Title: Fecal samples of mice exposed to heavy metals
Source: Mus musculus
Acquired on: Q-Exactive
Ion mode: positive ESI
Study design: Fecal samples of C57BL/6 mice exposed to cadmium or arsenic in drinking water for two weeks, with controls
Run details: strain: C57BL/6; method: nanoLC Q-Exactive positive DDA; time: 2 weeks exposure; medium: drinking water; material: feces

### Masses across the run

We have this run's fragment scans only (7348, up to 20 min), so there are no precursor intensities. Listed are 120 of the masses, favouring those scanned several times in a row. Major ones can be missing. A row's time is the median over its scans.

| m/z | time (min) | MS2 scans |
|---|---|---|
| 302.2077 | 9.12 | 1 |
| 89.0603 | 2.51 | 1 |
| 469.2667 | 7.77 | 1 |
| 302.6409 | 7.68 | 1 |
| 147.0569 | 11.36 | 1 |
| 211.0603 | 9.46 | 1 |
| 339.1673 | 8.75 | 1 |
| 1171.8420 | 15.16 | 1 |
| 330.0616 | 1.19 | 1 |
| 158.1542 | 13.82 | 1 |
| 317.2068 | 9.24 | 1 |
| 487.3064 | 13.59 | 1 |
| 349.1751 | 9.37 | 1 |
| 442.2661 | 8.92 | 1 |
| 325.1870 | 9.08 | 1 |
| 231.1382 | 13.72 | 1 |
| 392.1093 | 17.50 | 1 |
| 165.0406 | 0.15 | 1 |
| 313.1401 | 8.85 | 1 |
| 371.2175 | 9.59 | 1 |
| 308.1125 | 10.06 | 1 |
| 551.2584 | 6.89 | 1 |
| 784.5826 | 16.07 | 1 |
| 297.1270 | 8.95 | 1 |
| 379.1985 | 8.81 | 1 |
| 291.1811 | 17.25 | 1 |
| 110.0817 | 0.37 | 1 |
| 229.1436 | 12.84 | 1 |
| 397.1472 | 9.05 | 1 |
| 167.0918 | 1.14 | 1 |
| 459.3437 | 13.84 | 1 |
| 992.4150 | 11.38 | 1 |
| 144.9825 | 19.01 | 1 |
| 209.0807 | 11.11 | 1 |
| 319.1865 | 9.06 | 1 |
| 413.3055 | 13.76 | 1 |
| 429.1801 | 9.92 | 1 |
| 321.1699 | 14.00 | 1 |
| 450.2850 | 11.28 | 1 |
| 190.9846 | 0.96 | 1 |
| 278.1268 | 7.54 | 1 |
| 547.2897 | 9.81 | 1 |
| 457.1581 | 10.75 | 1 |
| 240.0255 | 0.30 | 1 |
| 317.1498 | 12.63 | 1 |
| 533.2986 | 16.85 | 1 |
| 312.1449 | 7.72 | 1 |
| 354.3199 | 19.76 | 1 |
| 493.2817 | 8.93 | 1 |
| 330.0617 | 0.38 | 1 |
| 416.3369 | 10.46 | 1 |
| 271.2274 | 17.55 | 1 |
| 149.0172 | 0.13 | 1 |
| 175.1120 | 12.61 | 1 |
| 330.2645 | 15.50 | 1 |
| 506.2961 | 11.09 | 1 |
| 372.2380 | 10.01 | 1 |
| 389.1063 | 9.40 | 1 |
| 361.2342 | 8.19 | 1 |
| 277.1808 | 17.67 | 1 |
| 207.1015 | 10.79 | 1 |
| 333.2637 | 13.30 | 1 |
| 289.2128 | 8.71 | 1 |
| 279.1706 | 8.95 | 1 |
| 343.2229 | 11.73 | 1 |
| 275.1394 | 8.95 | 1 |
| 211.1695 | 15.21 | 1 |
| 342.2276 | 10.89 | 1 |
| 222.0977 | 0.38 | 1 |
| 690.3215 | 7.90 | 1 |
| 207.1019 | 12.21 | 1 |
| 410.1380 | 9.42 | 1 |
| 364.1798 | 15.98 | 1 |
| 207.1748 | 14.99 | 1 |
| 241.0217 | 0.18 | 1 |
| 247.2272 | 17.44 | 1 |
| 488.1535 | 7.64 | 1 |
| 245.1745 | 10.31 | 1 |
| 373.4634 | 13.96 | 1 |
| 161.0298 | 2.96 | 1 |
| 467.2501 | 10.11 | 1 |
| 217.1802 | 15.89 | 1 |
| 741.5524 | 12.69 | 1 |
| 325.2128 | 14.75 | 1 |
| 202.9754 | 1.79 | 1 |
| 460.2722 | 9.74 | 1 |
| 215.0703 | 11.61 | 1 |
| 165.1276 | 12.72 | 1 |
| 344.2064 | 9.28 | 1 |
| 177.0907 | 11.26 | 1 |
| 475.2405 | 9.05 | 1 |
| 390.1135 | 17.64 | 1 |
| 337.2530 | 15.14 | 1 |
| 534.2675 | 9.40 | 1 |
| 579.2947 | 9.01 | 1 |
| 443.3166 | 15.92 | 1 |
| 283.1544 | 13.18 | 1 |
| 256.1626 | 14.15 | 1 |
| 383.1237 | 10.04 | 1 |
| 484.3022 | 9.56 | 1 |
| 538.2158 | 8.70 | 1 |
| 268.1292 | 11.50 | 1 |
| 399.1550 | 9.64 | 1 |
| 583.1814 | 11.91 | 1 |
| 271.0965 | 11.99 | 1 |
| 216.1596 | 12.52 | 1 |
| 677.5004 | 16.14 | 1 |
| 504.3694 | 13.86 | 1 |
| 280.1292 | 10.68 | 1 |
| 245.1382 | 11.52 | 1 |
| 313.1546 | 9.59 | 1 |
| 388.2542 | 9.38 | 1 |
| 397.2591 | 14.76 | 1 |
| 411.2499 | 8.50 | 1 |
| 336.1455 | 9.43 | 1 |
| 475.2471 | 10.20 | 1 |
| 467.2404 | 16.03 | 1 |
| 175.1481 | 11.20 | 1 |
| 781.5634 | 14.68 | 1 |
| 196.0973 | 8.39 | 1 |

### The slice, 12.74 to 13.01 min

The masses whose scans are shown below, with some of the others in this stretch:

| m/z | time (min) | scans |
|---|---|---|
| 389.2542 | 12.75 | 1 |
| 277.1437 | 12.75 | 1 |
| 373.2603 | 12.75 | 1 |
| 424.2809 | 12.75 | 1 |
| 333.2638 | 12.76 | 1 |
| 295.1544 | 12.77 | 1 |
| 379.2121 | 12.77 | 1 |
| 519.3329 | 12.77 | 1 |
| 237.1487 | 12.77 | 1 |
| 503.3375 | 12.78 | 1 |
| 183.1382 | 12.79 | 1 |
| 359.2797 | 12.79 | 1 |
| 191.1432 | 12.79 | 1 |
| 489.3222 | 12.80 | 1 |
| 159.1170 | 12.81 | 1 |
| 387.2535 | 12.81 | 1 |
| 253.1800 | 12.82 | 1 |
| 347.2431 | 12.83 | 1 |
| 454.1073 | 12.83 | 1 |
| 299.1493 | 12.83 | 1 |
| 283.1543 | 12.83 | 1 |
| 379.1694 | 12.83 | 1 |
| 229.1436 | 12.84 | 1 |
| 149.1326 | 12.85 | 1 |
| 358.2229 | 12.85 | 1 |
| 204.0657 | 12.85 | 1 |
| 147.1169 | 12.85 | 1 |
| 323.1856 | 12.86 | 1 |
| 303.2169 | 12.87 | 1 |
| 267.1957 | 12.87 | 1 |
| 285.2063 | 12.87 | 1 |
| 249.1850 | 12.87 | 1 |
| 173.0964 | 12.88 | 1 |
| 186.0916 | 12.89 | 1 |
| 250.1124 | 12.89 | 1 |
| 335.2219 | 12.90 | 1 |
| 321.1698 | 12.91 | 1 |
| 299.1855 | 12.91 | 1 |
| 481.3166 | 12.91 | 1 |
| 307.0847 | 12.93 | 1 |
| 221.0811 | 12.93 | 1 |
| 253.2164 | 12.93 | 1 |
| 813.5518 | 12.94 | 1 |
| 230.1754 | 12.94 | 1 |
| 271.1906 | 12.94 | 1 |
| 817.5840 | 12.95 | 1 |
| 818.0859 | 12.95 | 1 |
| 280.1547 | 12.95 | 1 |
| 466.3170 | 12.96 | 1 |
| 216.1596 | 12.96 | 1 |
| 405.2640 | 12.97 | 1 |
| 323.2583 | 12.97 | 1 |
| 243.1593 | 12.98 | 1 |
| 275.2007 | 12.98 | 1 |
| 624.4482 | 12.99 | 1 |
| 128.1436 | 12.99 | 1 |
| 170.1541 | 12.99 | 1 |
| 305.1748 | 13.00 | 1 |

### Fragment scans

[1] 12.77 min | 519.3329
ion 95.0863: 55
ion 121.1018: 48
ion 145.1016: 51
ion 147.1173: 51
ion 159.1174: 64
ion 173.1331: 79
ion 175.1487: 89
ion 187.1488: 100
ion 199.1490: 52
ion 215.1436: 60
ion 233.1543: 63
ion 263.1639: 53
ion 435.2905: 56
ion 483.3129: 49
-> Tentative composition C30H47O7+.
Annotated peaks:
95.0863: C7H11+
121.1018: C9H13+
145.1016: C11H13+
147.1173: C11H15+
159.1174: C12H15+
173.1331: C13H17+
175.1487: C13H19+
187.1488: C14H19+
199.1490: C15H19+
215.1436: C15H19O+
233.1543: C15H21O2+
263.1639: C16H23O3+
435.2905: C29H39O3+
483.3129: C30H43O5+ loss of 2 H2O

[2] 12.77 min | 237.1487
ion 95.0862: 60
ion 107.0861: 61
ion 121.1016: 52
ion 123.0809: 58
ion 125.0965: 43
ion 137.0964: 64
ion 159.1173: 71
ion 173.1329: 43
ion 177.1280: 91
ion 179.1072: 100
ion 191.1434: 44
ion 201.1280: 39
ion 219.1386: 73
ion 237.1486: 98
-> Ion formula C14H21O3+; adduct and structure open.
Annotated peaks:
95.0862: C7H11+
107.0861: C8H11+
121.1016: C9H13+
123.0809: C8H11O+
125.0965: C8H13O+
137.0964: C9H13O+
159.1173: C12H15+ loss of C2H6O3
173.1329: C13H17+ loss of CH2O2 + H2O
177.1280: C12H17O+ loss of C2H4O2
179.1072: C11H15O2+ loss of C3H6O
191.1434: C13H19O+ loss of CH2O2
201.1280: C14H17O+ loss of 2 H2O
219.1386: C14H19O2+ loss of H2O
237.1486: C14H21O3+ precursor

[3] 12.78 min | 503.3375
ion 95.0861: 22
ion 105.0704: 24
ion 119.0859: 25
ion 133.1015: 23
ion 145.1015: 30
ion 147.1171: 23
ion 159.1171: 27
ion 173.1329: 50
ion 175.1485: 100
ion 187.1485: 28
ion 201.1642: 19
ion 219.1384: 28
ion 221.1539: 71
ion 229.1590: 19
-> [M+H]+ of C30H46O6. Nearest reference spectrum ilexgeninA, CC1CCC2(C(=O)O)CCC3(C)C(=CCC4C5(C)CCC(O)C(C)(C(=O)O)C5CCC43C)C2C1(C)O; the fit is partial, so an isomer is as likely.
Annotated peaks:
95.0861: C7H11+
105.0704: C8H9+
119.0859: C9H11+
133.1015: C10H13+
145.1015: C11H13+
147.1171: C11H15+
159.1171: C12H15+
173.1329: C13H17+
175.1485: C13H19+
187.1485: C14H19+
201.1642: C15H21+
219.1384: C14H19O2+
221.1539: C14H21O2+

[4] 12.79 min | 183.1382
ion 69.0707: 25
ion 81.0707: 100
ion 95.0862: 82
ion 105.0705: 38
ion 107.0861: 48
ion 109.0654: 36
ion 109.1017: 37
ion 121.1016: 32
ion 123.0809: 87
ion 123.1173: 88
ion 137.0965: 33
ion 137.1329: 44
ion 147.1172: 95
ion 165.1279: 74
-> Ion C11H19O2+, likely [M+H]+ of C11H18O2; structure open.
Annotated peaks:
69.0707: C5H9+
81.0707: C6H9+
95.0862: C7H11+ loss of C4H8O2
105.0705: C8H9+
107.0861: C8H11+ loss of C3H8O2
109.0654: C7H9O+ loss of C4H10O
109.1017: C8H13+ loss of C3H6O2
121.1016: C9H13+ loss of C2H6O2
123.0809: C8H11O+ loss of C3H8O
123.1173: C9H15+ loss of C2H4O2
137.0965: C9H13O+ loss of C2H6O
137.1329: C10H17+ loss of CH2O2
147.1172: C11H15+ loss of 2 H2O
165.1279: C11H17O+ loss of H2O

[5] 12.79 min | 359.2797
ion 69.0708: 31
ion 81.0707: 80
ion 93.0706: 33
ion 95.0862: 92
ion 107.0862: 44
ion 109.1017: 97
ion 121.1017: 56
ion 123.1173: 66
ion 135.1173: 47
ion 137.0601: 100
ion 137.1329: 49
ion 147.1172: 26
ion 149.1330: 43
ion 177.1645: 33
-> Ion C20H39O5+, likely [M+H]+ of C20H38O5; structure open.
Annotated peaks:
69.0708: C5H9+
81.0707: C6H9+
93.0706: C7H9+
95.0862: C7H11+
107.0862: C8H11+
109.1017: C8H13+
121.1017: C9H13+
123.1173: C9H15+
135.1173: C10H15+
137.0601: C8H9O2+
137.1329: C10H17+
147.1172: C11H15+
149.1330: C11H17+
177.1645: C13H21+

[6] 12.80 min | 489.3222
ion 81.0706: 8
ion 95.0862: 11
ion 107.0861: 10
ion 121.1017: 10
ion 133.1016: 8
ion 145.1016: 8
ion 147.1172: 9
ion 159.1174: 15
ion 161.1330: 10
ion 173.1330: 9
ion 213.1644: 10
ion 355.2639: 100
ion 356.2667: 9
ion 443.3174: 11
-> Tentative composition C29H45O6+.
Annotated peaks:
81.0706: C6H9+
95.0862: C7H11+
107.0861: C8H11+
121.1017: C9H13+
133.1016: C10H13+
145.1016: C11H13+
147.1172: C11H15+
159.1174: C12H15+
161.1330: C12H17+
173.1330: C13H17+
213.1644: C16H21+
355.2639: C24H35O2+
443.3174: C28H43O4+ loss of CH2O2

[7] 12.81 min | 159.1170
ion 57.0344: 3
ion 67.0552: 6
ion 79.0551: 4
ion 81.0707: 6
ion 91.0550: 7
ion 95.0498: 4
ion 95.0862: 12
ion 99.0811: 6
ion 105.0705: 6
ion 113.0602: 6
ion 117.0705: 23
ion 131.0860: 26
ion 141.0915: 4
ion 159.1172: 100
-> Ion formula C12H15+; adduct and structure open.
Annotated peaks:
67.0552: C5H7+ loss of C7H8
79.0551: C6H7+ loss of C6H8
81.0707: C6H9+ loss of C6H6
91.0550: C7H7+ loss of C5H8
95.0862: C7H11+ loss of C5H4
105.0705: C8H9+ loss of C4H6
117.0705: C9H9+ loss of C3H6
131.0860: C10H11+ loss of C2H4
159.1172: C12H15+ precursor

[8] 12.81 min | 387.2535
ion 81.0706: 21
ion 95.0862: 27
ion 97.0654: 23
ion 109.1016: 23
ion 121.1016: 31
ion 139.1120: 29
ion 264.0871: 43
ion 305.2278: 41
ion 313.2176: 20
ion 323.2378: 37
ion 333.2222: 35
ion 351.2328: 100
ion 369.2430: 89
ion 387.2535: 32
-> Ion formula C24H35O4+; adduct and structure open.
Annotated peaks:
81.0706: C6H9+
95.0862: C7H11+
97.0654: C6H9O+
109.1016: C8H13+
121.1016: C9H13+
139.1120: C9H15O+
305.2278: C23H29+
313.2176: C21H29O2+ loss of C3H6O2
323.2378: C23H31O+ loss of CH2O2 + H2O
333.2222: C24H29O+ loss of 3 H2O
351.2328: C24H31O2+ loss of 2 H2O
369.2430: C24H33O3+ loss of H2O
387.2535: C24H35O4+ precursor

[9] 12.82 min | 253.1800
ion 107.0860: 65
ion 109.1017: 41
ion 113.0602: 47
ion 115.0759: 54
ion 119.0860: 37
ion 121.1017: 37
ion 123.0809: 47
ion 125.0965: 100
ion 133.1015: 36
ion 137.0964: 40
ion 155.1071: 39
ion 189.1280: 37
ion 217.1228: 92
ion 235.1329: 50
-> Ion formula C15H25O3+; adduct and structure open.
Annotated peaks:
107.0860: C8H11+
109.1017: C8H13+
113.0602: C6H9O2+
115.0759: C6H11O2+
119.0860: C9H11+
121.1017: C9H13+
123.0809: C8H11O+
125.0965: C8H13O+
133.1015: C10H13+
137.0964: C9H13O+
155.1071: C9H15O2+ loss of C6H10O
189.1280: C13H17O+

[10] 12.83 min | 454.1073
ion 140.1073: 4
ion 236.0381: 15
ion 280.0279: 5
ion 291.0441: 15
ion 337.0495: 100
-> Candidate ion formulas, none certain: C22H20N3O6S+ 0.33.

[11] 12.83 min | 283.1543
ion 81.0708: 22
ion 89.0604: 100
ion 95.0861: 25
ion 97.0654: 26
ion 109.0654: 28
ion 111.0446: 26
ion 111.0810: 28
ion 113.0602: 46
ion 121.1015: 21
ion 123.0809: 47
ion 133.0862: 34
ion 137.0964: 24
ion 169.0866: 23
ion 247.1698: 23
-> Ion formula C15H23O5+; adduct and structure open.
Annotated peaks:
81.0708: C6H9+
89.0604: C4H9O2+
95.0861: C7H11+
97.0654: C6H9O+
109.0654: C7H9O+
111.0446: C6H7O2+
111.0810: C7H11O+
113.0602: C6H9O2+
121.1015: C9H13+
123.0809: C8H11O+
133.0862: C6H13O3+
137.0964: C9H13O+
169.0866: C9H13O3+

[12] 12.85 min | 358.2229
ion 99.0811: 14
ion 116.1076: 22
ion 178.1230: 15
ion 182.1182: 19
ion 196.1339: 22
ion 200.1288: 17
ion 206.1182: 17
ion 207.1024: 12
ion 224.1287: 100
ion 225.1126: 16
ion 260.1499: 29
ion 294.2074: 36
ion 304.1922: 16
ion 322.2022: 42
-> Ion formula C18H32NO6+; adduct and structure open.
Annotated peaks:
99.0811: C6H11O+
116.1076: C6H14NO+
178.1230: C11H16NO+
182.1182: C10H16NO2+
196.1339: C11H18NO2+
200.1288: C10H18NO3+
224.1287: C12H18NO3+
225.1126: C12H17O4+
260.1499: C12H22NO5+ loss of C6H10O
294.2074: C17H28NO3+ loss of CH2O2 + H2O
304.1922: C18H26NO3+ loss of 3 H2O
322.2022: C18H28NO4+ loss of 2 H2O

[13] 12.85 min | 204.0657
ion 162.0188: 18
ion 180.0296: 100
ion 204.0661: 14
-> Tentative composition C11H10NO3+. Another ion of the same compound would help confirm this. Much of the strong signal is not assigned to this ion.

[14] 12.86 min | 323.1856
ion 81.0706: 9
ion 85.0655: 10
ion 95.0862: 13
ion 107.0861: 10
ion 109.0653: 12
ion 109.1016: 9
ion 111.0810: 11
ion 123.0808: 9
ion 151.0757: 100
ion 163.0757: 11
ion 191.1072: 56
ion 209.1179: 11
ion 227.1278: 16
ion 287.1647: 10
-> Ion C18H27O5+, likely [M+H]+ of C18H26O5; structure open.
Annotated peaks:
81.0706: C6H9+
85.0655: C5H9O+
95.0862: C7H11+
107.0861: C8H11+
109.0653: C7H9O+
109.1016: C8H13+
111.0810: C7H11O+
123.0808: C8H11O+
151.0757: C9H11O2+
163.0757: C10H11O2+
191.1072: C12H15O2+
209.1179: C12H17O3+
227.1278: C12H19O4+ loss of C6H8O
287.1647: C18H23O3+ loss of 2 H2O

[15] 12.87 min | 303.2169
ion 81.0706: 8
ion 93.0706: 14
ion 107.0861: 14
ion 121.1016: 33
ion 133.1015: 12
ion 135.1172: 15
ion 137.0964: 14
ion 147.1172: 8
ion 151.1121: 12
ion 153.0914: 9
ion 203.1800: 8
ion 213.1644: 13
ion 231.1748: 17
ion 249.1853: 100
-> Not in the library, but it fragments like 13,14-dihydro Prostaglandin F1-alpha (CCCCCC(O)CCC1C(O)CC(O)C1CCCCCCC(=O)O) offset by -56.0626 = -C4H8. 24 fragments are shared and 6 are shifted. So [M+H]+ of C16H30O5. Treat the relationship as a lead only.
Annotated peaks:
81.0706: C6H9+
93.0706: C7H9+
107.0861: C8H11+
121.1016: C9H13+
133.1015: C10H13+
135.1172: C10H15+
147.1172: C11H15+
213.1644: C16H21+
231.1748: C16H23O+
249.1853: C16H25O2+ loss of 3 H2O

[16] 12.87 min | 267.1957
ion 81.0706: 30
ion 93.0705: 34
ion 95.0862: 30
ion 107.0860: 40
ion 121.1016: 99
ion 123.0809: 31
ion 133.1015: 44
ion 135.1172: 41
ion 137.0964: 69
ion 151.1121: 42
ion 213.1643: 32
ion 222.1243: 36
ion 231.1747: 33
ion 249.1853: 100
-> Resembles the [M+H-2H2O]+ spectrum of FA 18:2;O3 (m/z 293.2111); the precursor differs by -C2H2. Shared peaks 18, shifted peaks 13. That gives C16H27O3+. Treat the relationship as a lead only.
Annotated peaks:
81.0706: C6H9+
93.0705: C7H9+
95.0862: C7H11+
107.0860: C8H11+
121.1016: C9H13+
123.0809: C8H11O+
133.1015: C10H13+
135.1172: C10H15+
137.0964: C9H13O+
151.1121: C10H15O+
213.1643: C16H21+ loss of 3 H2O
231.1747: C16H23O+ loss of 2 H2O
249.1853: C16H25O2+ loss of H2O

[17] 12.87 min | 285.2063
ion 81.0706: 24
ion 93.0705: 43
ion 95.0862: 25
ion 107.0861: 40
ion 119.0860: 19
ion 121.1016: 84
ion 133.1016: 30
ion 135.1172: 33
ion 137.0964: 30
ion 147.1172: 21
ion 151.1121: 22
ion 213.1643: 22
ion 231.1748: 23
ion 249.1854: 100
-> Appears at about the same time as scan 15, and together they fit one molecule, C16H30O5, as [M+H]+ there and [M+H-H2O]+ here. That would make the ion C16H29O4+.
Annotated peaks:
81.0706: C6H9+
93.0705: C7H9+
95.0862: C7H11+
107.0861: C8H11+
119.0860: C9H11+
121.1016: C9H13+
133.1016: C10H13+
135.1172: C10H15+
137.0964: C9H13O+
147.1172: C11H15+
151.1121: C10H15O+
213.1643: C16H21+
231.1748: C16H23O+ loss of 3 H2O
249.1854: C16H25O2+ loss of 2 H2O

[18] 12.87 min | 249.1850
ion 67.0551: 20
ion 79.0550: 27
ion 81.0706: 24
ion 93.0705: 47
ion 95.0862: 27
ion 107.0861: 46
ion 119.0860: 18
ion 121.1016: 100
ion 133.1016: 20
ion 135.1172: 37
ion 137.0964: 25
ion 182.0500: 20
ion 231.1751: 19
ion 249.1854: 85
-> Precursor ion composition C16H25O2+; no structure assigned.
Annotated peaks:
67.0551: C5H7+
79.0550: C6H7+
81.0706: C6H9+
93.0705: C7H9+
95.0862: C7H11+
107.0861: C8H11+
119.0860: C9H11+
121.1016: C9H13+
133.1016: C10H13+
135.1172: C10H15+
137.0964: C9H13O+
231.1751: C16H23O+ loss of H2O
249.1854: C16H25O2+ precursor

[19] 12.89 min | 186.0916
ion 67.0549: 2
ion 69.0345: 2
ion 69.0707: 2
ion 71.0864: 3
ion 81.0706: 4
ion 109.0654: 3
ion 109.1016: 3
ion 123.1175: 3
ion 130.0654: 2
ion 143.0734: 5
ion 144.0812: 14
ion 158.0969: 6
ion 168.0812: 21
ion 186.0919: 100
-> Ion C12H12NO+, likely [M+H]+ of C12H11NO; structure open.
Annotated peaks:
67.0549: C5H7+
69.0345: C4H5O+
81.0706: C6H9+
109.0654: C7H9O+ loss of C5H3N
130.0654: C9H8N+ loss of C3H4O
143.0734: C10H9N+•
144.0812: C10H10N+ loss of C2H2O
158.0969: C11H12N+ loss of CO
168.0812: C12H10N+ loss of H2O
186.0919: C12H12NO+ precursor

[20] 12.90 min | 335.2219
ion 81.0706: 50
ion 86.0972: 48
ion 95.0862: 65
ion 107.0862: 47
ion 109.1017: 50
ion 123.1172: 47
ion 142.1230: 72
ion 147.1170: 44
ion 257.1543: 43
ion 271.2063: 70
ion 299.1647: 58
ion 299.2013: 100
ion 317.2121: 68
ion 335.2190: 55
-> Neutral losses: H2O to 317.2121, 2 H2O to 299.2013, CH2O2 + H2O to 271.2063. Low-mass fragments fit 147.1170 C11H15+, 123.1172 C9H15+, 109.1017 C8H13+, 107.0862 C8H11+, 95.0862 C7H11+, 86.0972 C5H12N+, 81.0706 C6H9+. Commonly read as 86.0972 (leucine or isoleucine immonium), though other structures fit.

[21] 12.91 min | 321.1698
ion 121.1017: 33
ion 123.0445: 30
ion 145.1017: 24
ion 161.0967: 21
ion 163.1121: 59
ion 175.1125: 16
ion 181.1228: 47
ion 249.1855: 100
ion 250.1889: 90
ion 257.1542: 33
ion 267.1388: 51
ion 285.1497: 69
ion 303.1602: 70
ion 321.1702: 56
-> Ion C18H25O5+, likely [M+H]+ of C18H24O5; structure open.
Annotated peaks:
121.1017: C9H13+
123.0445: C7H7O2+
145.1017: C11H13+
161.0967: C11H13O+
163.1121: C11H15O+
175.1125: C12H15O+
181.1228: C11H17O2+
249.1855: C16H25O2+ loss of C2O3
257.1542: C17H21O2+ loss of CH2O2 + H2O
267.1388: C18H19O2+ loss of 3 H2O
285.1497: C18H21O3+ loss of 2 H2O
303.1602: C18H23O4+ loss of H2O
321.1702: C18H25O5+ precursor

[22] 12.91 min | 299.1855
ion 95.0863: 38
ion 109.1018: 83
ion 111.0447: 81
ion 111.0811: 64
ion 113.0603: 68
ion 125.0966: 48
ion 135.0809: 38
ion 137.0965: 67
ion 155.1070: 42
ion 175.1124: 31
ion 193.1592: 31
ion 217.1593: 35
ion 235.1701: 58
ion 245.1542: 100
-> Ion formula C16H27O5+; adduct and structure open.
Annotated peaks:
95.0863: C7H11+
109.1018: C8H13+
111.0447: C6H7O2+
111.0811: C7H11O+
113.0603: C6H9O2+
125.0966: C8H13O+
135.0809: C9H11O+
137.0965: C9H13O+
155.1070: C9H15O2+
193.1592: C13H21O+
217.1593: C15H21O+
235.1701: C15H23O2+ loss of CH2O2 + H2O
245.1542: C16H21O2+ loss of 3 H2O

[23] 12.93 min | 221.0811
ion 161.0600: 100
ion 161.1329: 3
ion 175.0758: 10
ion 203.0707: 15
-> Ion formula C12H13O4+; adduct and structure open.
Annotated peaks:
161.0600: C10H9O2+ loss of C2H4O2
175.0758: C11H11O2+ loss of CH2O2
203.0707: C12H11O3+ loss of H2O

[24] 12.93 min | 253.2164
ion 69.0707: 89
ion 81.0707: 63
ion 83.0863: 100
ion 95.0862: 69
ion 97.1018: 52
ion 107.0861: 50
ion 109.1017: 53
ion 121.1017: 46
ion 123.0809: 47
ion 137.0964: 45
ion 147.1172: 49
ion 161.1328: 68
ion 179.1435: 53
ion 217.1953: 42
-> Ion formula C16H29O2+; adduct and structure open.
Annotated peaks:
69.0707: C5H9+
81.0707: C6H9+
83.0863: C6H11+
95.0862: C7H11+
97.1018: C7H13+
107.0861: C8H11+
109.1017: C8H13+
121.1017: C9H13+
123.0809: C8H11O+
137.0964: C9H13O+
179.1435: C12H19O+ loss of C4H10O
217.1953: C16H25+ loss of 2 H2O

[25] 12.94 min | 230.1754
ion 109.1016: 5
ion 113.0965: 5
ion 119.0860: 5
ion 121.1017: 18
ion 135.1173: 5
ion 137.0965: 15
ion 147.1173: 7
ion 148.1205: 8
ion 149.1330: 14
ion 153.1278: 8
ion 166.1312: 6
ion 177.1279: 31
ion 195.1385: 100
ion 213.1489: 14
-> Ion C12H24NO3+, likely [M+NH4]+ of C12H20O3; structure open.
Annotated peaks:
109.1016: C8H13+
113.0965: C7H13O+
119.0860: C9H11+
121.1017: C9H13+
135.1173: C10H15+
137.0965: C9H13O+
147.1173: C11H15+
149.1330: C11H17+
153.1278: C10H17O+ loss of C2H7NO2
177.1279: C12H17O+ loss of 2 H2O + NH3
195.1385: C12H19O2+ loss of H2O + NH3
213.1489: C12H21O3+ loss of NH3

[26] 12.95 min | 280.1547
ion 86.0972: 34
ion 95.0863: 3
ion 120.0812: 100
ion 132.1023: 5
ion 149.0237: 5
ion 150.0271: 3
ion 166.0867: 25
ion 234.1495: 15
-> Ion formula C15H22NO4+; adduct and structure open.
Annotated peaks:
86.0972: C5H12N+
120.0812: C8H10N+
132.1023: C6H14NO2+
149.0237: C8H5O3+
166.0867: C9H12NO2+
234.1495: C14H20NO2+ loss of CH2O2

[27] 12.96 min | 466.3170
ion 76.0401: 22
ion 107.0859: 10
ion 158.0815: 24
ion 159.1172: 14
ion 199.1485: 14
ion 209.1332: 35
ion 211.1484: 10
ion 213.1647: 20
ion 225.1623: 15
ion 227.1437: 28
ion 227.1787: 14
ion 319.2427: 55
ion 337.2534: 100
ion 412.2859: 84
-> [M+H]+, C26H43NO6, CC(CCC(O)=NCC(=O)O)C1CCC2C3C(O)CC4CC(O)CCC4(C)C3CC(O)C12C, glycocholic acid [level 2] Regioisomers cannot be ruled out by MS2.
Annotated peaks:
76.0401: C2H6NO2+
107.0859: C8H11+
158.0815: C7H12NO3+ (piece *C(C)CCC(O)=NCC(=O)O)
159.1172: C12H15+
199.1485: C15H19+
209.1332: C16H17+
211.1484: C16H19+
213.1647: C16H21+
227.1437: C16H19O+
319.2427: C24H31+
337.2534: C24H33O+
412.2859: C26H38NO3+ loss of 3 H2O

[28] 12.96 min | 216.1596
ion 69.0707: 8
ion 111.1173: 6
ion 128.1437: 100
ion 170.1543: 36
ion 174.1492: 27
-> Ion formula C11H22NO3+; adduct and structure open. Likely class: Carboxylic acids and derivatives.
Annotated peaks:
69.0707: C5H9+
111.1173: C8H15+
128.1437: C8H18N+ loss of C3H4O3
170.1543: C10H20NO+ loss of CH2O2
174.1492: C9H20NO2+ loss of C2H2O

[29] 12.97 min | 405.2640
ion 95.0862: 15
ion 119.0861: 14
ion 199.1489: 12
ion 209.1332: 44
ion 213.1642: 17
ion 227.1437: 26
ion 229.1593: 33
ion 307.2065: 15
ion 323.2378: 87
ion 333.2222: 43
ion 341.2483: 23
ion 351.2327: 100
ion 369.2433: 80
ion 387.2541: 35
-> Ion C24H37O5+, likely [M+H]+ of C24H36O5; structure open.
Structure candidates for C24H36O5 [M+H]+, most likely first:
7beta-hydroxy-3,12-dioxo-5beta-cholan-24-oate, CC(CCC(=O)O)C1CCC2C3C(O)CC4CC(=O)CCC4(C)C3CC(=O)C12C 10%
none of these 90%
Annotated peaks:
95.0862: C7H11+
119.0861: C9H11+
199.1489: C15H19+
209.1332: C16H17+
213.1642: C16H21+
227.1437: C16H19O+
229.1593: C16H21O+
307.2065: C22H27O+
323.2378: C23H31O+
333.2222: C24H29O+
341.2483: C23H33O2+ loss of CH2O2 + H2O
351.2327: C24H31O2+ loss of 3 H2O
369.2433: C24H33O3+ loss of 2 H2O
387.2541: C24H35O4+ loss of H2O

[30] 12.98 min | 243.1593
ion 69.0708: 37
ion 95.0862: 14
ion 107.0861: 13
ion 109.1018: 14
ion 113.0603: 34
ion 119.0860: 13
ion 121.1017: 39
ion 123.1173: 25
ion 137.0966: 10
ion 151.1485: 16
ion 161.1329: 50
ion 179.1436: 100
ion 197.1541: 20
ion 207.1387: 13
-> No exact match. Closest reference: FA 12:2;O2 ([M+H]+ 229.1434), shifted by +14.0157 (+CH2). 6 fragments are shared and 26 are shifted. Formula C13H22O4, [M+H]+. The scaffold is a hypothesis.
Annotated peaks:
69.0708: C5H9+
95.0862: C7H11+
107.0861: C8H11+
109.1018: C8H13+
113.0603: C6H9O2+
119.0860: C9H11+
121.1017: C9H13+
123.1173: C9H15+
137.0966: C9H13O+
151.1485: C11H19+ loss of C2H4O4
161.1329: C12H17+
179.1436: C12H19O+ loss of CH2O2 + H2O
197.1541: C12H21O2+ loss of CH2O2
207.1387: C13H19O2+ loss of 2 H2O

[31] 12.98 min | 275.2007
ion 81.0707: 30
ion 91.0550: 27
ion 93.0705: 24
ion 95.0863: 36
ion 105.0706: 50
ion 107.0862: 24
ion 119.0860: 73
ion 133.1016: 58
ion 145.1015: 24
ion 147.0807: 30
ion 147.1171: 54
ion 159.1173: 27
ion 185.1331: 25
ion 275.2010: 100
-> Ion formula C18H27O2+; adduct and structure open. Likely class: Fatty Acyls.
Annotated peaks:
81.0707: C6H9+
91.0550: C7H7+
93.0705: C7H9+
95.0863: C7H11+
105.0706: C8H9+
107.0862: C8H11+
119.0860: C9H11+
133.1016: C10H13+
145.1015: C11H13+
147.0807: C10H11O+
147.1171: C11H15+
159.1173: C12H15+
185.1331: C14H17+ loss of C4H10O2
275.2010: C18H27O2+ precursor

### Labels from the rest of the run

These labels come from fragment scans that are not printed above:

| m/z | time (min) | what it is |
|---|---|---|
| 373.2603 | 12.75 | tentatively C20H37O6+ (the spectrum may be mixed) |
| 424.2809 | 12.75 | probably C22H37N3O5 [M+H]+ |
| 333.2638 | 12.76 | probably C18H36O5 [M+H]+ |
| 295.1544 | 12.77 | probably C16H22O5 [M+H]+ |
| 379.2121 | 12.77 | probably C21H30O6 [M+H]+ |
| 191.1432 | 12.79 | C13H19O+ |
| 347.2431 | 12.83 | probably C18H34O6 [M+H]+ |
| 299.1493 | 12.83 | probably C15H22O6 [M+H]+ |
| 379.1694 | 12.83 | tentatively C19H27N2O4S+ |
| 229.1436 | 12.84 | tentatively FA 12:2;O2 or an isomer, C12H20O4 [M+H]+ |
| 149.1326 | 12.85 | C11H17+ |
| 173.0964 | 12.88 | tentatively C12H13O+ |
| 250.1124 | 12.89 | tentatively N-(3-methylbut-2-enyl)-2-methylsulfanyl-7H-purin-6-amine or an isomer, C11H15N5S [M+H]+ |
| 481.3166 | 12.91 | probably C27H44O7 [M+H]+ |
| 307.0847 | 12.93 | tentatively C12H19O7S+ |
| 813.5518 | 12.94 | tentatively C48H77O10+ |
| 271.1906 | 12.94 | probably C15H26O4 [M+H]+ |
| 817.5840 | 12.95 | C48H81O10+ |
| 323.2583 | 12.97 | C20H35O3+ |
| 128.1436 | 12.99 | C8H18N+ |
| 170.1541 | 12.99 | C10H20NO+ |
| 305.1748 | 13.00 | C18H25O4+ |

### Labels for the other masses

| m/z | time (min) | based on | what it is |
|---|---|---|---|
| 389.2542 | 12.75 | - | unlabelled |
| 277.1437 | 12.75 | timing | probably [M+H-H2O]+ of the molecule that gives 295.1544 (C16H22O5) |
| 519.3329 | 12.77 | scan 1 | tentatively C30H47O7+ |
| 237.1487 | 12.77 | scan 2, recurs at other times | C14H21O3+ (perhaps background, or a peak's tail) |
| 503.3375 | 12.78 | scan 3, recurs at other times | tentatively ilexgeninA or an isomer, C30H46O6 [M+H]+ (perhaps background, or a peak's tail) |
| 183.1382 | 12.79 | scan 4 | probably C11H18O2 [M+H]+ |
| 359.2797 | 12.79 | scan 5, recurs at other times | probably C20H38O5 [M+H]+ (perhaps background, or a peak's tail) |
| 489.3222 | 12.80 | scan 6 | tentatively C29H45O6+ |
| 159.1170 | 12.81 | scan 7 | C12H15+ |
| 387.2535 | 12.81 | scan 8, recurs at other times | C24H35O4+ (perhaps background, or a peak's tail) |
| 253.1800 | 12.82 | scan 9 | C15H25O3+ |
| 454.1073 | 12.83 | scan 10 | unlabelled |
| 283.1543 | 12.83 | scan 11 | C15H23O5+ |
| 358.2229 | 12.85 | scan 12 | C18H32NO6+ |
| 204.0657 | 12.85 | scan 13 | tentatively C11H10NO3+ (the spectrum may be mixed) |
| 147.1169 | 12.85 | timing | probably [M+H-2H2O]+ of the molecule that gives 183.1382 (C11H18O2) |
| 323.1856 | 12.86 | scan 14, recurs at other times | probably C18H26O5 [M+H]+ (perhaps background, or a peak's tail) |
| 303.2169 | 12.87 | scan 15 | probably C16H30O5 [M+H]+ |
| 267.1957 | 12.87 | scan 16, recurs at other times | C16H27O3+ (perhaps background, or a peak's tail) |
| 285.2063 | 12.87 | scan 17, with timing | probably [M+H-H2O]+ of the molecule that gives 303.2169 (C16H30O5) |
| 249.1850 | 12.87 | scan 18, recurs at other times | C16H25O2+ (perhaps background, or a peak's tail) |
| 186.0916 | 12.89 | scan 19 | probably C12H11NO [M+H]+ |
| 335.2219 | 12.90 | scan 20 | unlabelled |
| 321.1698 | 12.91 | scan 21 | probably C18H24O5 [M+H]+ |
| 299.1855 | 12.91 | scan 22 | C16H27O5+ |
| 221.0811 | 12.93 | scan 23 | C12H13O4+ |
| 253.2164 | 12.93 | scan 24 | C16H29O2+ |
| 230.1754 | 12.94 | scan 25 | probably C12H20O3 [M+NH4]+ |
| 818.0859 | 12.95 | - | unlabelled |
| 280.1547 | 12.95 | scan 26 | C15H22NO4+ |
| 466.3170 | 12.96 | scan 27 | putatively glycocholic acid, C26H43NO6 [M+H]+ |
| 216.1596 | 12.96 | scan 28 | C11H22NO3+ |
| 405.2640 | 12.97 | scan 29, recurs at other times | probably C24H36O5 [M+H]+ (perhaps background, or a peak's tail) |
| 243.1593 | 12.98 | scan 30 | probably C13H22O4 [M+H]+ |
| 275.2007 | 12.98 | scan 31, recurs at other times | C18H27O2+ (perhaps background, or a peak's tail) |
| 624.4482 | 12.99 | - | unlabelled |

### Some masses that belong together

- At 12.77 min, 2 masses probably come from one molecule, C16H22O5: 295.1544 [M+H]+ and 277.1437 [M+H-H2O]+.
- At 12.79 min, 2 masses probably come from one molecule, C11H18O2: 183.1382 [M+H]+ and 147.1169 [M+H-2H2O]+.
- At 12.87 min, 2 masses probably come from one molecule, C16H30O5: 303.2169 [M+H]+ and 285.2063 [M+H-H2O]+.